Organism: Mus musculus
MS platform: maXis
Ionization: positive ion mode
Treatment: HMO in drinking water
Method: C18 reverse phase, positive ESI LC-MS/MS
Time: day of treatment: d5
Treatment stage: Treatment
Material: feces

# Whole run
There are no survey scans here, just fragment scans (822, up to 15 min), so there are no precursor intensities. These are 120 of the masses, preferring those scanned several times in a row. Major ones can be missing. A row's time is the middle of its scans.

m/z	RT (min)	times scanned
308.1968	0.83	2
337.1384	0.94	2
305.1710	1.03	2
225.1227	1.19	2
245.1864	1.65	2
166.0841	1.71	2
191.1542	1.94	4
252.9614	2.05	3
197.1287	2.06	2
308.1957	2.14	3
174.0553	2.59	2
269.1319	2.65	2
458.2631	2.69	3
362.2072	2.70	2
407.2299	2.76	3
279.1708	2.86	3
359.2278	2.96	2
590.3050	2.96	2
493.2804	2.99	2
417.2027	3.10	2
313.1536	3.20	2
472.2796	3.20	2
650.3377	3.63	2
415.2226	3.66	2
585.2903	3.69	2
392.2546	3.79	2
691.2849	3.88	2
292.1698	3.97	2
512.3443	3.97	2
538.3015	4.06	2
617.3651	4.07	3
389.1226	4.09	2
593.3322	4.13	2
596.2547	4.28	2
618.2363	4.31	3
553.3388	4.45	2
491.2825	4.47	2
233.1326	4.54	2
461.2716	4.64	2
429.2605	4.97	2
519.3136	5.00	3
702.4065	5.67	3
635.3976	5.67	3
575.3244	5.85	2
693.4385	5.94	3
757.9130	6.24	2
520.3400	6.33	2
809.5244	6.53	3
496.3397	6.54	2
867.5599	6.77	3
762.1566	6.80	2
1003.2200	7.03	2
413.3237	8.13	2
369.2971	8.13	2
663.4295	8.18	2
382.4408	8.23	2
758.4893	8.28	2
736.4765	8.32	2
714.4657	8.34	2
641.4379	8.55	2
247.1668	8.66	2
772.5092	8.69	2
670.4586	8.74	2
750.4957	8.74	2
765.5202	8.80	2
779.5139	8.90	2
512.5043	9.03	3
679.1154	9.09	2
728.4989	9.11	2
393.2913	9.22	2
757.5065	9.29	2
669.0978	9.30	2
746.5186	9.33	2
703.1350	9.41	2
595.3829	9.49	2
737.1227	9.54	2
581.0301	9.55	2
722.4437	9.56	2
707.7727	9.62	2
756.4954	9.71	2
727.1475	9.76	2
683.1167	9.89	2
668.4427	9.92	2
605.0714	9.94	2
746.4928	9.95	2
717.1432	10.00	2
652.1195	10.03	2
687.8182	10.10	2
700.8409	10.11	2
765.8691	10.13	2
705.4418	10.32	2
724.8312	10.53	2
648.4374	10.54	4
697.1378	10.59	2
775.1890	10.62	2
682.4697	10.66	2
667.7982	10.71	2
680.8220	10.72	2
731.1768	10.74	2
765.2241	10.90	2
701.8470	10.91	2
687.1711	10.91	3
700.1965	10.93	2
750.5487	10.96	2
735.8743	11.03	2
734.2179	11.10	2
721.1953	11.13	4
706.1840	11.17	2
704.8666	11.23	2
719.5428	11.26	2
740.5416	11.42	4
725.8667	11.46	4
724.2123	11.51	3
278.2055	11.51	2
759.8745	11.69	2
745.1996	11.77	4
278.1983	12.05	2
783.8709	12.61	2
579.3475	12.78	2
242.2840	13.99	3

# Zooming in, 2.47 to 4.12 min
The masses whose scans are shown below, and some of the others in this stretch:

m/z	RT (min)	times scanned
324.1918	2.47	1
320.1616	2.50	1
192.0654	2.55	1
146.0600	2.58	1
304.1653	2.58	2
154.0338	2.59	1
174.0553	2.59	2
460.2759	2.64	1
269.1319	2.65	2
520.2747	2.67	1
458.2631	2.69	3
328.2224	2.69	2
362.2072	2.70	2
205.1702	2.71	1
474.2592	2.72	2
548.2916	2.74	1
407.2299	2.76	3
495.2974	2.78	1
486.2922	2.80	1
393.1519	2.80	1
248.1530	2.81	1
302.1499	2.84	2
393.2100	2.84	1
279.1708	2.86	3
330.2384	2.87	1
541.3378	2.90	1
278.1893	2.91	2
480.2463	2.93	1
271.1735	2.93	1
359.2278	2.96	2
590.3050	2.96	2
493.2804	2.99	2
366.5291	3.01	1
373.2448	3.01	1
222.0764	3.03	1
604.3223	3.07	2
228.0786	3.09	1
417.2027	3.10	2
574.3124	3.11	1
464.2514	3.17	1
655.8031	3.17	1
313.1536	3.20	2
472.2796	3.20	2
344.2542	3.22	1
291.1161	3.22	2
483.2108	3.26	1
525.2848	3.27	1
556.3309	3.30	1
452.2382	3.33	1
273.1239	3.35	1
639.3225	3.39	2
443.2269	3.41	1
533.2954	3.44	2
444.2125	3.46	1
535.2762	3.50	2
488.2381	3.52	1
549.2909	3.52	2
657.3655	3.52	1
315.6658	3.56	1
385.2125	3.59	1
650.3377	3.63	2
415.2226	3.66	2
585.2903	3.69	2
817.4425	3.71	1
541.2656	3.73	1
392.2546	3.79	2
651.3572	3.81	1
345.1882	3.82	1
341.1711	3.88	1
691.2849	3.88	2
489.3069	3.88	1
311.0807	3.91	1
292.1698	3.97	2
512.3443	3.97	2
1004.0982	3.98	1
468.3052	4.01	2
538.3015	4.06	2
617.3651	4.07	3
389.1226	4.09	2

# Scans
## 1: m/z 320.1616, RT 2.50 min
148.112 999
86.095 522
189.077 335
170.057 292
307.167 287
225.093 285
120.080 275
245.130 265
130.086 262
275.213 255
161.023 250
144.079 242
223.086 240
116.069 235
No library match. No confident formula. Mass differences fit C2H5NO2 to 245.130. Low-mass fragments fit 148.112 C10H14N+.

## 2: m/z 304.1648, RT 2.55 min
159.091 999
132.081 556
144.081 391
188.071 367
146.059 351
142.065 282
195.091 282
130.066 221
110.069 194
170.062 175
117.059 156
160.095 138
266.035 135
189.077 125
Ion C16H22N3O3+, likely [M+H]+ of C16H21N3O3; structure open. Estimated probability 0.96. Class: Carboxylic acids and derivatives.
Fragment ions:
- 195.091 C13H11N2+
- 189.077 C11H11NO2+•
- 188.071 C11H10NO2+
- 159.091 C10H11N2+
- 146.059 C9H8NO+
- 144.081 C10H10N+
- 142.065 C10H8N+
- 132.081 C9H10N+
- 130.066 C9H8N+
Structure candidates for C16H21N3O3 [M+H]+, most likely first:
- 9% tryptophylvaline, CC(C)C(NC(=O)C(N)Cc1c[nH]c2ccccc12)C(=O)O
- 6% Val-trp, CC(C)C(N)C(=O)NC(Cc1c[nH]c2ccccc12)C(=O)O
- 85% something else

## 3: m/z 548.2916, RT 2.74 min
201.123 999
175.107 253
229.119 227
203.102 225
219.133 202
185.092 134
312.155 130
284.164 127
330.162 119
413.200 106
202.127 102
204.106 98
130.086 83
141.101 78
Ion C23H42N5O10+, likely [M+H]+ of C23H41N5O10; structure open. Estimated probability 0.93. Class: Carboxylic acids and derivatives.
Fragment ions:
- 330.162 C9H24N5O8+
- 312.155 C14H22N3O5+
- 284.164 C18H22NO2+
- 229.119 C10H17N2O4+
- 219.133 C9H19N2O4+
- 203.102 C8H15N2O4+
- 201.123 C9H17N2O3+
- 185.092 C8H13N2O3+
- 175.107 C7H15N2O3+
- 130.086 C6H12NO2+

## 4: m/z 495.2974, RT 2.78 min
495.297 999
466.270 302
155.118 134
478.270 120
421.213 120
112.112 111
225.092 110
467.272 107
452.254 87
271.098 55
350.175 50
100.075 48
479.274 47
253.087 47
Ion C28H39N4O4+, likely [M+H]+ of C28H38N4O4; structure open. Estimated probability 0.75. Class: Macrolactams.
Fragment ions:
- 495.297 C28H39N4O4+ precursor
- 478.270 C28H36N3O4+
- 466.270 C27H36N3O4+
- 452.254 C26H34N3O4+
- 421.213 C25H29N2O4+
- 350.175 C22H24NO3+
- 253.087 C16H13O3+
- 225.092 C15H13O2+
- 155.118 C8H15N2O+
- 112.112 C7H14N+
- 100.075 C5H10NO+
Structure candidates for C28H38N4O4 [M+H]+, most likely first:
- 17% O=C1CC2NCCCNCCCCN(CCCN1)C(=O)CCc1ccc(O)c(c1)Oc1ccc2cc1 (in silico)
- 83% something else

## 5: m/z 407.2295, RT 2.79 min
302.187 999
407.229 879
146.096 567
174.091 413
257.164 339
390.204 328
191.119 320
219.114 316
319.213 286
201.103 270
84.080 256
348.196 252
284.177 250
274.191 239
Ion formula C20H31N4O5+; adduct and structure open. Estimated probability 0.99. Class: Carboxylic acids and derivatives.
Fragment ions:
- 407.229 C20H31N4O5+ precursor
- 390.204 C20H28N3O5+
- 319.213 C17H27N4O2+
- 302.187 C17H24N3O2+
- 274.191 C16H24N3O+
- 257.164 C16H21N2O+
- 201.103 C12H13N2O+
- 174.091 C11H12NO+
- 146.096 C10H12N+

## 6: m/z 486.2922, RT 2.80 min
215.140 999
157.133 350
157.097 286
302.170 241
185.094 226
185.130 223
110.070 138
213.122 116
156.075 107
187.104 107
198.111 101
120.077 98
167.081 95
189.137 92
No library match. No confident formula.

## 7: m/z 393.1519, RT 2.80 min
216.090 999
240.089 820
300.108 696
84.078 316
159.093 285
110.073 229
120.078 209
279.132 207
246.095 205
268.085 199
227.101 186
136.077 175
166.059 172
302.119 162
Tentatively COC(=O)NC(C(=O)OC)C(O)Cc1c(C)nc2n(C)c3nc[nH]c3c(=O)n12 (C16H20N6O6, [M+H]+). This scan alone may not settle the call. Estimated probability 0.60.
Fragment ions:
- 300.108 C14H14N5O3+
- 216.090 C12H12N2O2+•
Structure candidates for C16H20N6O6 [M+H]+, most likely first:
- 60% COC(=O)NC(C(=O)OC)C(O)Cc1c(C)nc2n(C)c3nc[nH]c3c(=O)n12
- 40% something else

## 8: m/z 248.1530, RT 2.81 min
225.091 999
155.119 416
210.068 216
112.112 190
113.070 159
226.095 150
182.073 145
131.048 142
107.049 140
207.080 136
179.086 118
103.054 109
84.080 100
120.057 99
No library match. No confident formula. Low-mass fragments fit 155.119 C8H15N2O+, 112.112 C7H14N+, 84.080 C5H10N+.

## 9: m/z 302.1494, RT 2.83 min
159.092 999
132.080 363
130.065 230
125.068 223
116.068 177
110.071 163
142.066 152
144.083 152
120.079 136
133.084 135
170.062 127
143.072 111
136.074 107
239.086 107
Tentatively trp-pro, NC(Cc1c[nH]c2ccccc12)C(=O)N1CCCC1C(=O)O or a related isomer (C16H19N3O3, [M+H]+). Estimated probability 0.56. Class: Carboxylic acids and derivatives.
Fragment ions:
- 159.092 C10H11N2+
- 143.072 C10H9N+•
- 142.066 C10H8N+
- 132.080 C9H10N+
- 130.065 C9H8N+
- 110.071 C5H8N3+
Structure candidates for C16H19N3O3 [M+H]+, most likely first:
- 44% trp-pro, NC(Cc1c[nH]c2ccccc12)C(=O)N1CCCC1C(=O)O
- 6% prolyltryptophan, O=C(O)C(Cc1c[nH]c2ccccc12)NC(=O)C1CCCN1
- 50% something else

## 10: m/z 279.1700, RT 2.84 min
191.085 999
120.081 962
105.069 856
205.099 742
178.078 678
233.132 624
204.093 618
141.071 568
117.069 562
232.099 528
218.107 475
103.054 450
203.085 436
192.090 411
Ion formula C15H23N2O3+; adduct and structure open. This scan alone may not settle the call.

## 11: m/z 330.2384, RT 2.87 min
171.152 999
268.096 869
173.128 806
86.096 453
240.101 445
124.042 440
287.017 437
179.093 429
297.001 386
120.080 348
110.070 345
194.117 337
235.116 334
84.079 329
Ion formula C16H32N3O4+; adduct and structure open. This scan alone may not settle the call. Some main peaks are unassigned, so the spectrum may be mixed.

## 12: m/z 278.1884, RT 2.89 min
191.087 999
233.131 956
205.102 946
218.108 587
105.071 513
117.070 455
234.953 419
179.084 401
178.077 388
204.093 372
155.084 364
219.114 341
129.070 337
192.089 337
Ion formula probably C20H24N+. This scan alone may not settle the call. Estimated probability 0.84.
Fragment ions:
- 233.131 C18H17+
- 218.108 C17H14+•
- 205.102 C16H13+
- 204.093 C16H12+•
- 191.087 C15H11+
- 178.077 C14H10+•
- 155.084 C12H11+
- 129.070 C10H9+
- 117.070 C9H9+
- 105.071 C8H9+

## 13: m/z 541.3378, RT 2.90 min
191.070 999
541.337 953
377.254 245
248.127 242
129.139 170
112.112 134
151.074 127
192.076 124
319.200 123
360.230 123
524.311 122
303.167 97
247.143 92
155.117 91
Ion C30H45N4O5+, likely [M+H]+ of C30H44N4O5; structure open. Estimated probability 0.86.
Fragment ions:
- 541.337 C30H45N4O5+ precursor
- 524.311 C30H42N3O5+
- 377.254 C20H33N4O3+
- 319.200 C18H27N2O3+
- 303.167 C12H23N4O5+
- 248.127 C14H18NO3+
- 247.143 C14H19N2O2+
- 191.070 C11H11O3+
- 155.117 C8H15N2O+
- 151.074 C7H9N3O+•
- 129.139 C7H17N2+
- 112.112 C7H14N+

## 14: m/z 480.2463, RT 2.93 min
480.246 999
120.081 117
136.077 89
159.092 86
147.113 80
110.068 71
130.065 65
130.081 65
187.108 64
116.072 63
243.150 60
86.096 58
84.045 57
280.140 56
Ion C25H35N3NaO5+, likely [M+Na]+ of C25H35N3O5; structure open. Estimated probability 0.83. Class: Phenols. This ion alone may not settle the call.
Fragment ions:
- 480.246 C25H35N3NaO5+ precursor
- 243.150 C15H19N2O+
- 159.092 C10H11N2+
- 147.113 C6H15N2O2+
- 130.065 C9H8N+
- 120.081 C8H10N+
- 110.068 C3H9N3Na+
- 86.096 C5H12N+
- 84.045 C4H6NO+

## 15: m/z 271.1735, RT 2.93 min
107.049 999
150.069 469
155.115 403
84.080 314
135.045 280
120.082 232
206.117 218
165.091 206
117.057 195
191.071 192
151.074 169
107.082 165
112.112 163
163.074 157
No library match. No confident formula. Low-mass fragments fit 112.112 C7H14N+, 84.080 C5H10N+. Often a marker: 84.080 (lysine or pipecolate immonium); isomers are possible.

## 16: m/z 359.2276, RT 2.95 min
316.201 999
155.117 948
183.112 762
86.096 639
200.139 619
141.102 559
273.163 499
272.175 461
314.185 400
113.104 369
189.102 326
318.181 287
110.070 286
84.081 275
Ion C16H31N4O5+, likely [M+H]+ of C16H30N4O5; structure open. This scan alone may not settle the call. Estimated probability 0.79.
Fragment ions:
- 314.185 C15H26N2O5+•
- 200.139 C9H18N3O2+
- 189.102 C11H13N2O+
- 183.112 C9H15N2O2+
- 155.117 C8H15N2O+
- 141.102 C7H13N2O+
- 110.070 C5H8N3+
- 86.096 C5H12N+
- 84.081 C5H10N+
Structure candidates for C16H30N4O5 [M+H]+, most likely first:
- 21% Asn-Leu-Leu, CC(C)CC(NC(=O)C(CC(C)C)NC(=O)C(N)CC(N)=O)C(=O)O
- 79% something else

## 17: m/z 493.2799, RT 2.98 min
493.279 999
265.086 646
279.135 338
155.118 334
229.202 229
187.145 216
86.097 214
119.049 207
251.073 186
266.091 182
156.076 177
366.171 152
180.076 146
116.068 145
Ion C28H37N4O4+, likely [M+H]+ of C28H36N4O4; structure open. This scan alone may not settle the call. Estimated probability 0.87.
Fragment ions:
- 493.279 C28H37N4O4+ precursor
- 366.171 C22H24NO4+
- 279.135 C14H19N2O4+
- 265.086 C17H13O3+
- 229.202 C11H25N4O+
- 187.145 C9H19N2O2+
- 180.076 C8H10N3O2+
- 156.076 C6H10N3O2+
- 155.118 C8H15N2O+
- 119.049 C8H7O+
- 86.097 C5H12N+
Structure candidates for C28H36N4O4 [M+H]+, most likely first:
- 22% O=C1C2c3cc(ccc3OC2c2ccc(O)cc2)C2CC(O)=NCCCN1CCCCNCCCN2
- 12% O=C1CC2NCCCNCCCCN(CCCN1)C(=O)C=Cc1ccc(O)c(c1)Oc1ccc2cc1
- 12% O=C1CC2NCCCNCCCCN(CCCN1)C(=O)C1c3c(cccc32)OC1c1ccc(O)cc1
- 54% something else

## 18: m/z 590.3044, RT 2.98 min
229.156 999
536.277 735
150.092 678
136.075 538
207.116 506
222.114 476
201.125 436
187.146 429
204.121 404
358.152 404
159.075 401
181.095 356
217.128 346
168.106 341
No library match. No confident formula. Low-mass fragments fit 150.092 C9H12NO+.

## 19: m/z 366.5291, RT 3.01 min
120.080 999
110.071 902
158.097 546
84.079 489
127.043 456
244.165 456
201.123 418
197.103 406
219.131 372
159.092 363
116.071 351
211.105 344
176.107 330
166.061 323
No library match. No confident formula. Low-mass fragments fit 158.097 C11H12N+, 120.080 C8H10N+, 116.071 C5H10NO2+. Often a marker: 120.080 (phenylalanine immonium); isomers are possible.

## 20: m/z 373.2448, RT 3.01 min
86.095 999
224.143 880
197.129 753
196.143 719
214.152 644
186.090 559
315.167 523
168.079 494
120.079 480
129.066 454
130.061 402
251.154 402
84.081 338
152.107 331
Ion C17H33N4O5+, likely [M+H]+ of C17H32N4O5; structure open. Estimated probability 0.92.
Fragment ions:
- 315.167 C13H23N4O5+
- 224.143 C16H18N+
- 197.129 C10H17N2O2+
- 196.143 C10H18N3O+
- 186.090 C12H12NO+
- 152.107 C9H14NO+
- 130.061 C4H8N3O2+
- 129.066 C5H9N2O2+
- 86.095 C5H12N+
- 84.081 C5H10N+

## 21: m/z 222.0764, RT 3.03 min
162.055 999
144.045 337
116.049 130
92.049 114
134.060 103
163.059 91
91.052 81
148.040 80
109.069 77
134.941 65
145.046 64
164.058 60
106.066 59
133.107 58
Ion C11H12NO4+, likely [M+H]+ of C11H11NO4; structure open. Estimated probability 0.70.
Fragment ions:
- 162.055 C9H8NO2+
- 144.045 C9H6NO+
- 134.060 C8H8NO+
- 116.049 C8H6N+
- 106.066 C7H8N+
- 92.049 C6H6N+
Structure candidates for C11H11NO4 [M+H]+, most likely first:
- 7% Methyl 5-hydroxyoxindole-3-acetate, COC(=O)CC1C(=O)Nc2ccc(O)cc21
- 4% methyl 2-methyl-5,6-dioxo-1,3-dihydroindole-2-carboxylate, COC(=O)C1(C)CC2=CC(=O)C(=O)C=C2N1
- 3% C=NC1=CC2(C=C1)OC(=O)CC2OC(C)=O (in silico)
- 86% something else

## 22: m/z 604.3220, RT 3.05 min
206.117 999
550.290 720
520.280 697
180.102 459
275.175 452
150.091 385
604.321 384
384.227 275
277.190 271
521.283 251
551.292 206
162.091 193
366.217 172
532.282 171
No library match. Ranked ion formulas (unconfirmed): C31H46N3O9+ 0.20. Mass differences fit 3 H2O to 550.290.

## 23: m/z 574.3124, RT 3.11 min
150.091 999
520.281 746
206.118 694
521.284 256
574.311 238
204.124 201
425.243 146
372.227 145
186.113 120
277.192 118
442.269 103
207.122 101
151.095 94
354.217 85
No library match. Ranked ion formulas (unconfirmed): C30H44N3O8+ 0.20. Mass differences fit 3 H2O to 520.281, C5H8O4 to 442.269.

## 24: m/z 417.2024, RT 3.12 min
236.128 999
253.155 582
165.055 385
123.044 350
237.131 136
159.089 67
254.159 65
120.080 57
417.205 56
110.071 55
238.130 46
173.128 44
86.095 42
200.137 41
Ion C22H29N2O6+, likely [M+H]+ of C22H28N2O6; structure open. Estimated probability 0.93.
Fragment ions:
- 417.205 C22H29N2O6+ precursor
- 253.155 C13H21N2O3+
- 238.130 C9H20NO6+
- 236.128 C13H18NO3+
- 173.128 C8H17N2O2+
- 165.055 C9H9O3+
- 123.044 C7H7O2+
- 120.080 C8H10N+
- 86.095 C5H12N+
Structure candidates for C22H28N2O6 [M+H]+, most likely first:
- 21% O=C(CCc1ccc(O)c(O)c1)NCCCCNC(=O)CCc1ccc(O)c(O)c1 (in silico)
- 4% O=C(CCc1ccc(O)cc1O)NCCCCNC(=O)CCc1ccc(O)cc1O
- 75% something else

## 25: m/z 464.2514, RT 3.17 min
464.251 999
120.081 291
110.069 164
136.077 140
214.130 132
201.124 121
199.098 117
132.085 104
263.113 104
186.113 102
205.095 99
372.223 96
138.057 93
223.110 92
Ion formula probably C25H35N3NaO4+. This ion alone may not settle the call. Estimated probability 0.79.
Fragment ions:
- 464.251 C25H35N3NaO4+ precursor
- 223.110 C14H16NaO+
- 214.130 C11H17N3Na+
- 205.095 C9H14N2NaO2+
- 199.098 C13H13NO+•
- 186.113 C9H16NO3+
- 136.077 C8H10NO+
- 120.081 C8H10N+
- 110.069 C3H9N3Na+

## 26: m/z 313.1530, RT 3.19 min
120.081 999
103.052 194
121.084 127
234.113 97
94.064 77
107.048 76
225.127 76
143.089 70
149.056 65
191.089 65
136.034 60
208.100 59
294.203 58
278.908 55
Ion formula probably C18H21N2O3+. Estimated probability 0.66. Class: Carboxylic acids and derivatives.
Fragment ions:
- 234.113 C13H16NO3+
- 225.127 C16H17O+
- 120.081 C8H10N+
- 107.048 C7H7O+
- 94.064 C6H8N+
Structure candidates for C18H20N2O3 [M+H]+, most likely first:
- 36% Phe-Phe, NC(Cc1ccccc1)C(=O)NC(Cc1ccccc1)C(=O)O
- 64% something else

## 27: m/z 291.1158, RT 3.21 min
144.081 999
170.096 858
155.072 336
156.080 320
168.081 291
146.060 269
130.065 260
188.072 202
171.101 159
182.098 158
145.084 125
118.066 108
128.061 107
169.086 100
Ion C15H19N2O2S+, likely [M+H]+ of C15H18N2O2S; structure open. Estimated probability 0.85.
Fragment ions:
- 188.072 C11H10NO2+
- 170.096 C12H12N+
- 168.081 C12H10N+
- 156.080 C11H10N+
- 155.072 C11H9N+•
- 146.060 C9H8NO+
- 144.081 C10H10N+
- 130.065 C9H8N+
Structure candidates for C15H18N2O2S [M+H]+, most likely first:
- 18% CSCCC1NC(C(=O)O)Cc2c1[nH]c1ccccc21 (in silico)
- 82% something else

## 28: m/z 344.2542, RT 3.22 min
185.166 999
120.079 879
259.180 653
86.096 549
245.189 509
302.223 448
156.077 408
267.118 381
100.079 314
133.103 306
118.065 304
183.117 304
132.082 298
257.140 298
Ion formula C17H34N3O4+; adduct and structure open. This scan alone may not settle the call.

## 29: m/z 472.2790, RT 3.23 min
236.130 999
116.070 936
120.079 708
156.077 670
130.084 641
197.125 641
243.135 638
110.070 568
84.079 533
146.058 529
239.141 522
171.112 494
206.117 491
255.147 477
Ion C26H38N3O5+, likely [M+H]+ of C26H37N3O5; structure open. This scan alone may not settle the call. Estimated probability 0.73.
Fragment ions:
- 255.147 C13H21NO4+•
- 243.135 C11H19N2O4+
- 236.130 C16H16N2+•
- 206.117 C12H16NO2+
- 171.112 C8H15N2O2+
- 156.077 C6H10N3O2+
- 116.070 C5H10NO2+
Structure candidates for C26H37N3O5 [M+H]+, most likely first:
- 14% COc1cc(CCC(=O)NCCCCNCCCNC(=O)CCc2ccc(O)cc2)ccc1O (in silico)
- 86% something else

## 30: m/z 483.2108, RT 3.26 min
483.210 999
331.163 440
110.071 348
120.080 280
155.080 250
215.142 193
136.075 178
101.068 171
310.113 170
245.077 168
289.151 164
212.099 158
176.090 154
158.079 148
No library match. No confident formula. Low-mass fragments fit 110.071 C5H8N3+. Often a marker: 110.071 (histidine immonium); isomers are possible.

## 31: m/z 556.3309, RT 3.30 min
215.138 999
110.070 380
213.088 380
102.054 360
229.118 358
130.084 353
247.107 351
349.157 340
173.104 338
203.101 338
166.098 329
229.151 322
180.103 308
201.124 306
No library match. No confident formula. Low-mass fragments fit 102.054 C4H8NO2+.

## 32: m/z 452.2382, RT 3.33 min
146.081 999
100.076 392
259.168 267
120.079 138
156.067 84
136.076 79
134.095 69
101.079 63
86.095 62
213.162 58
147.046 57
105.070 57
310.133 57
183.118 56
Ion formula probably C22H34N3O7+. This scan alone may not settle the call. Estimated probability 0.77.
Fragment ions:
- 259.168 C17H23O2+
- 213.162 C16H21+
- 146.081 C6H12NO3+
- 136.076 C8H10NO+
- 134.095 C9H12N+
- 105.070 C8H9+
- 100.076 C5H10NO+
Structure candidates for C22H33N3O7 [M+H]+, most likely first:
- 8% CCC(C)C(NC(=O)C(NC(=O)C(C)O)C(C)O)C(=O)NC(Cc1ccccc1)C(=O)O (in silico)
- 4% CCC(C)C(NC(=O)C(Cc1ccccc1)NC(=O)C(NC(=O)C(C)O)C(C)O)C(=O)O (in silico)
- 88% something else

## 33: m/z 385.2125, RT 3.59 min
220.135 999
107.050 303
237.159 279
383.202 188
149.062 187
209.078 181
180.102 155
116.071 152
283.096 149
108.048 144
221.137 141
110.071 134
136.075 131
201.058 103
Ion formula probably C22H29N2O4+.

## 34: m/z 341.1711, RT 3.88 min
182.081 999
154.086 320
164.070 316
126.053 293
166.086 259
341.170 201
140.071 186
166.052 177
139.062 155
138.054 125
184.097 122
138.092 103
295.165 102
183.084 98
Ion formula C16H25N2O6+; adduct and structure open. Estimated probability 0.99. Class: Carboxylic acids and derivatives.
Fragment ions:
- 341.170 C16H25N2O6+ precursor
- 295.165 C15H23N2O4+
- 184.097 C9H14NO3+
- 182.081 C9H12NO3+
- 166.086 C9H12NO2+
- 166.052 C11H6N2+•
- 164.070 C9H10NO2+
- 154.086 C8H12NO2+
- 140.071 C7H10NO2+
- 139.062 C7H9NO2+•
- 138.092 C8H12NO+

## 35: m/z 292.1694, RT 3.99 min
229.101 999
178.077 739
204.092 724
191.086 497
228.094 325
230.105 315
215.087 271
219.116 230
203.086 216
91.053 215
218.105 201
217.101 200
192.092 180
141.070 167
Ion C20H22NO+, likely [M+H]+ of C20H21NO; structure open. Estimated probability 0.91.
Fragment ions:
- 229.101 C18H13+
- 228.094 C18H12+•
- 219.116 C17H15+
- 217.101 C17H13+
- 204.092 C16H12+•
- 203.086 C16H11+
- 191.086 C15H11+
- 178.077 C14H10+•
- 141.070 C11H9+
Structure candidates for C20H21NO [M+H]+, most likely first:
- 25% CN(C)CCC=C1c2ccccc2C2OC2c2ccccc21
- 11% CN(C)CCC=C1c2ccccc2CC(=O)c2ccccc21 (in silico)
- 64% something else

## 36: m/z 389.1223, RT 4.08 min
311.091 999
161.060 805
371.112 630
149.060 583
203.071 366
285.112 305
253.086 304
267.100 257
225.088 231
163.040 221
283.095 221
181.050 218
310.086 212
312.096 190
Ion C20H21O8+, likely [M+H]+ of C20H20O8; structure open. Estimated probability 0.90.
Fragment ions:
- 371.112 C20H19O7+
- 311.091 C18H15O5+
- 285.112 C17H17O4+
- 283.095 C17H15O4+
- 267.100 C17H15O3+
- 253.086 C16H13O3+
- 203.071 C12H11O3+
- 181.050 C9H9O4+
- 161.060 C10H9O2+
- 149.060 C9H9O2+

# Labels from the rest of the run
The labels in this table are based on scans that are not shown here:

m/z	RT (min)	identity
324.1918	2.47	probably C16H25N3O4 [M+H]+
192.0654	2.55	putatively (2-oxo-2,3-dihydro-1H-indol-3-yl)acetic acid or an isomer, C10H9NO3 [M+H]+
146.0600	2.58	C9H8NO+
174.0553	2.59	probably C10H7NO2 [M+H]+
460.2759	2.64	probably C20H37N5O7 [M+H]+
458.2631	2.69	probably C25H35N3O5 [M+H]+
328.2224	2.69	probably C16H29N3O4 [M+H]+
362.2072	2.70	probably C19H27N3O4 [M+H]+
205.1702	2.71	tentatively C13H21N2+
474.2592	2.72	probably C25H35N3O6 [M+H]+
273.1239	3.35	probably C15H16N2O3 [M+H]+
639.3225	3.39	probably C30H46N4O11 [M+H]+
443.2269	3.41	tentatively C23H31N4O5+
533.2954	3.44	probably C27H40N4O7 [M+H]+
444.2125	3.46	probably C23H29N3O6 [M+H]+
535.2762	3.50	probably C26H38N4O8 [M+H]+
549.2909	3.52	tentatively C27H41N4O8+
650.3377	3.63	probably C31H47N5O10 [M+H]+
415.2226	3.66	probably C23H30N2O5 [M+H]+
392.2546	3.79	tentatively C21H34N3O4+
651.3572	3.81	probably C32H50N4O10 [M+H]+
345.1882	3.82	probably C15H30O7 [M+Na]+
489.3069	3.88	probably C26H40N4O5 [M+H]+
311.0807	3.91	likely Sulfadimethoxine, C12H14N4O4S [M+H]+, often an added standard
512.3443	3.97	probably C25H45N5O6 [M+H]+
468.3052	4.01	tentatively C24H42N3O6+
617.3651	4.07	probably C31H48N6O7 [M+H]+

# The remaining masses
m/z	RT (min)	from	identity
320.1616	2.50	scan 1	unlabelled
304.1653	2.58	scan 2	probably C16H21N3O3 [M+H]+
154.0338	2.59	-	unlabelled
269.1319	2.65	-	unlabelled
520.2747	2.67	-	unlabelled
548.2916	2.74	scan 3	probably C23H41N5O10 [M+H]+
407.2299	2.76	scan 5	C20H31N4O5+
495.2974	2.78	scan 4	probably C28H38N4O4 [M+H]+
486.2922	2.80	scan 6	unlabelled
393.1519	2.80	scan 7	tentatively COC(=O)NC(C(=O)OC)C(O)Cc1c(C)nc2n(C)c3nc[nH]c3c(=O)n12, C16H20N6O6 [M+H]+
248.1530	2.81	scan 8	unlabelled
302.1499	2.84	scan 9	tentatively trp-pro or an isomer, C16H19N3O3 [M+H]+
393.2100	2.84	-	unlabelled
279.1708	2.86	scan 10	probably C15H23N2O3+
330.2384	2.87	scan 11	probably C16H32N3O4+ (the spectrum may be mixed)
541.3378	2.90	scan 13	probably C30H44N4O5 [M+H]+
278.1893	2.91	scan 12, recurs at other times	tentatively C20H24N+ (perhaps background, or a peak's tail)
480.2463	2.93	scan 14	probably C25H35N3O5 [M+Na]+
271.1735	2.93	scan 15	unlabelled
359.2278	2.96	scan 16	probably C16H30N4O5 [M+H]+
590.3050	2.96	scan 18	unlabelled
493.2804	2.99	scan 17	probably C28H36N4O4 [M+H]+
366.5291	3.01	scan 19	unlabelled
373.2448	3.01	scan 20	probably C17H32N4O5 [M+H]+
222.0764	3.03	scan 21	probably C11H11NO4 [M+H]+
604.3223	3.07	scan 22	unlabelled
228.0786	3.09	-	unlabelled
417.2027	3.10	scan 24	probably C22H28N2O6 [M+H]+
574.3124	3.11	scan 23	unlabelled
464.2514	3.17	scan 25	tentatively C25H35N3NaO4+
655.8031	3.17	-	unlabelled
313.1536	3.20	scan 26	tentatively C18H21N2O3+
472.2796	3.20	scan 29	probably C26H37N3O5 [M+H]+
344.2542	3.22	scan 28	probably C17H34N3O4+
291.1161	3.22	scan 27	probably C15H18N2O2S [M+H]+
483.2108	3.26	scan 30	unlabelled
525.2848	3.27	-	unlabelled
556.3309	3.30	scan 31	unlabelled
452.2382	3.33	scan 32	tentatively C22H34N3O7+
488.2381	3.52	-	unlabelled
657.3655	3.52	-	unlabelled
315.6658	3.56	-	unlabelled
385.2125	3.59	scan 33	tentatively C22H29N2O4+
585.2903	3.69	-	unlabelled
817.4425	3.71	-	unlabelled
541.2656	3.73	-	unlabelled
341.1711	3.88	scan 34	C16H25N2O6+
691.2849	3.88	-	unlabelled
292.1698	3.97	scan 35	probably C20H21NO [M+H]+
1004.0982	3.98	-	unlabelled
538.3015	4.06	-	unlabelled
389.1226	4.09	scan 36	probably C20H20O8 [M+H]+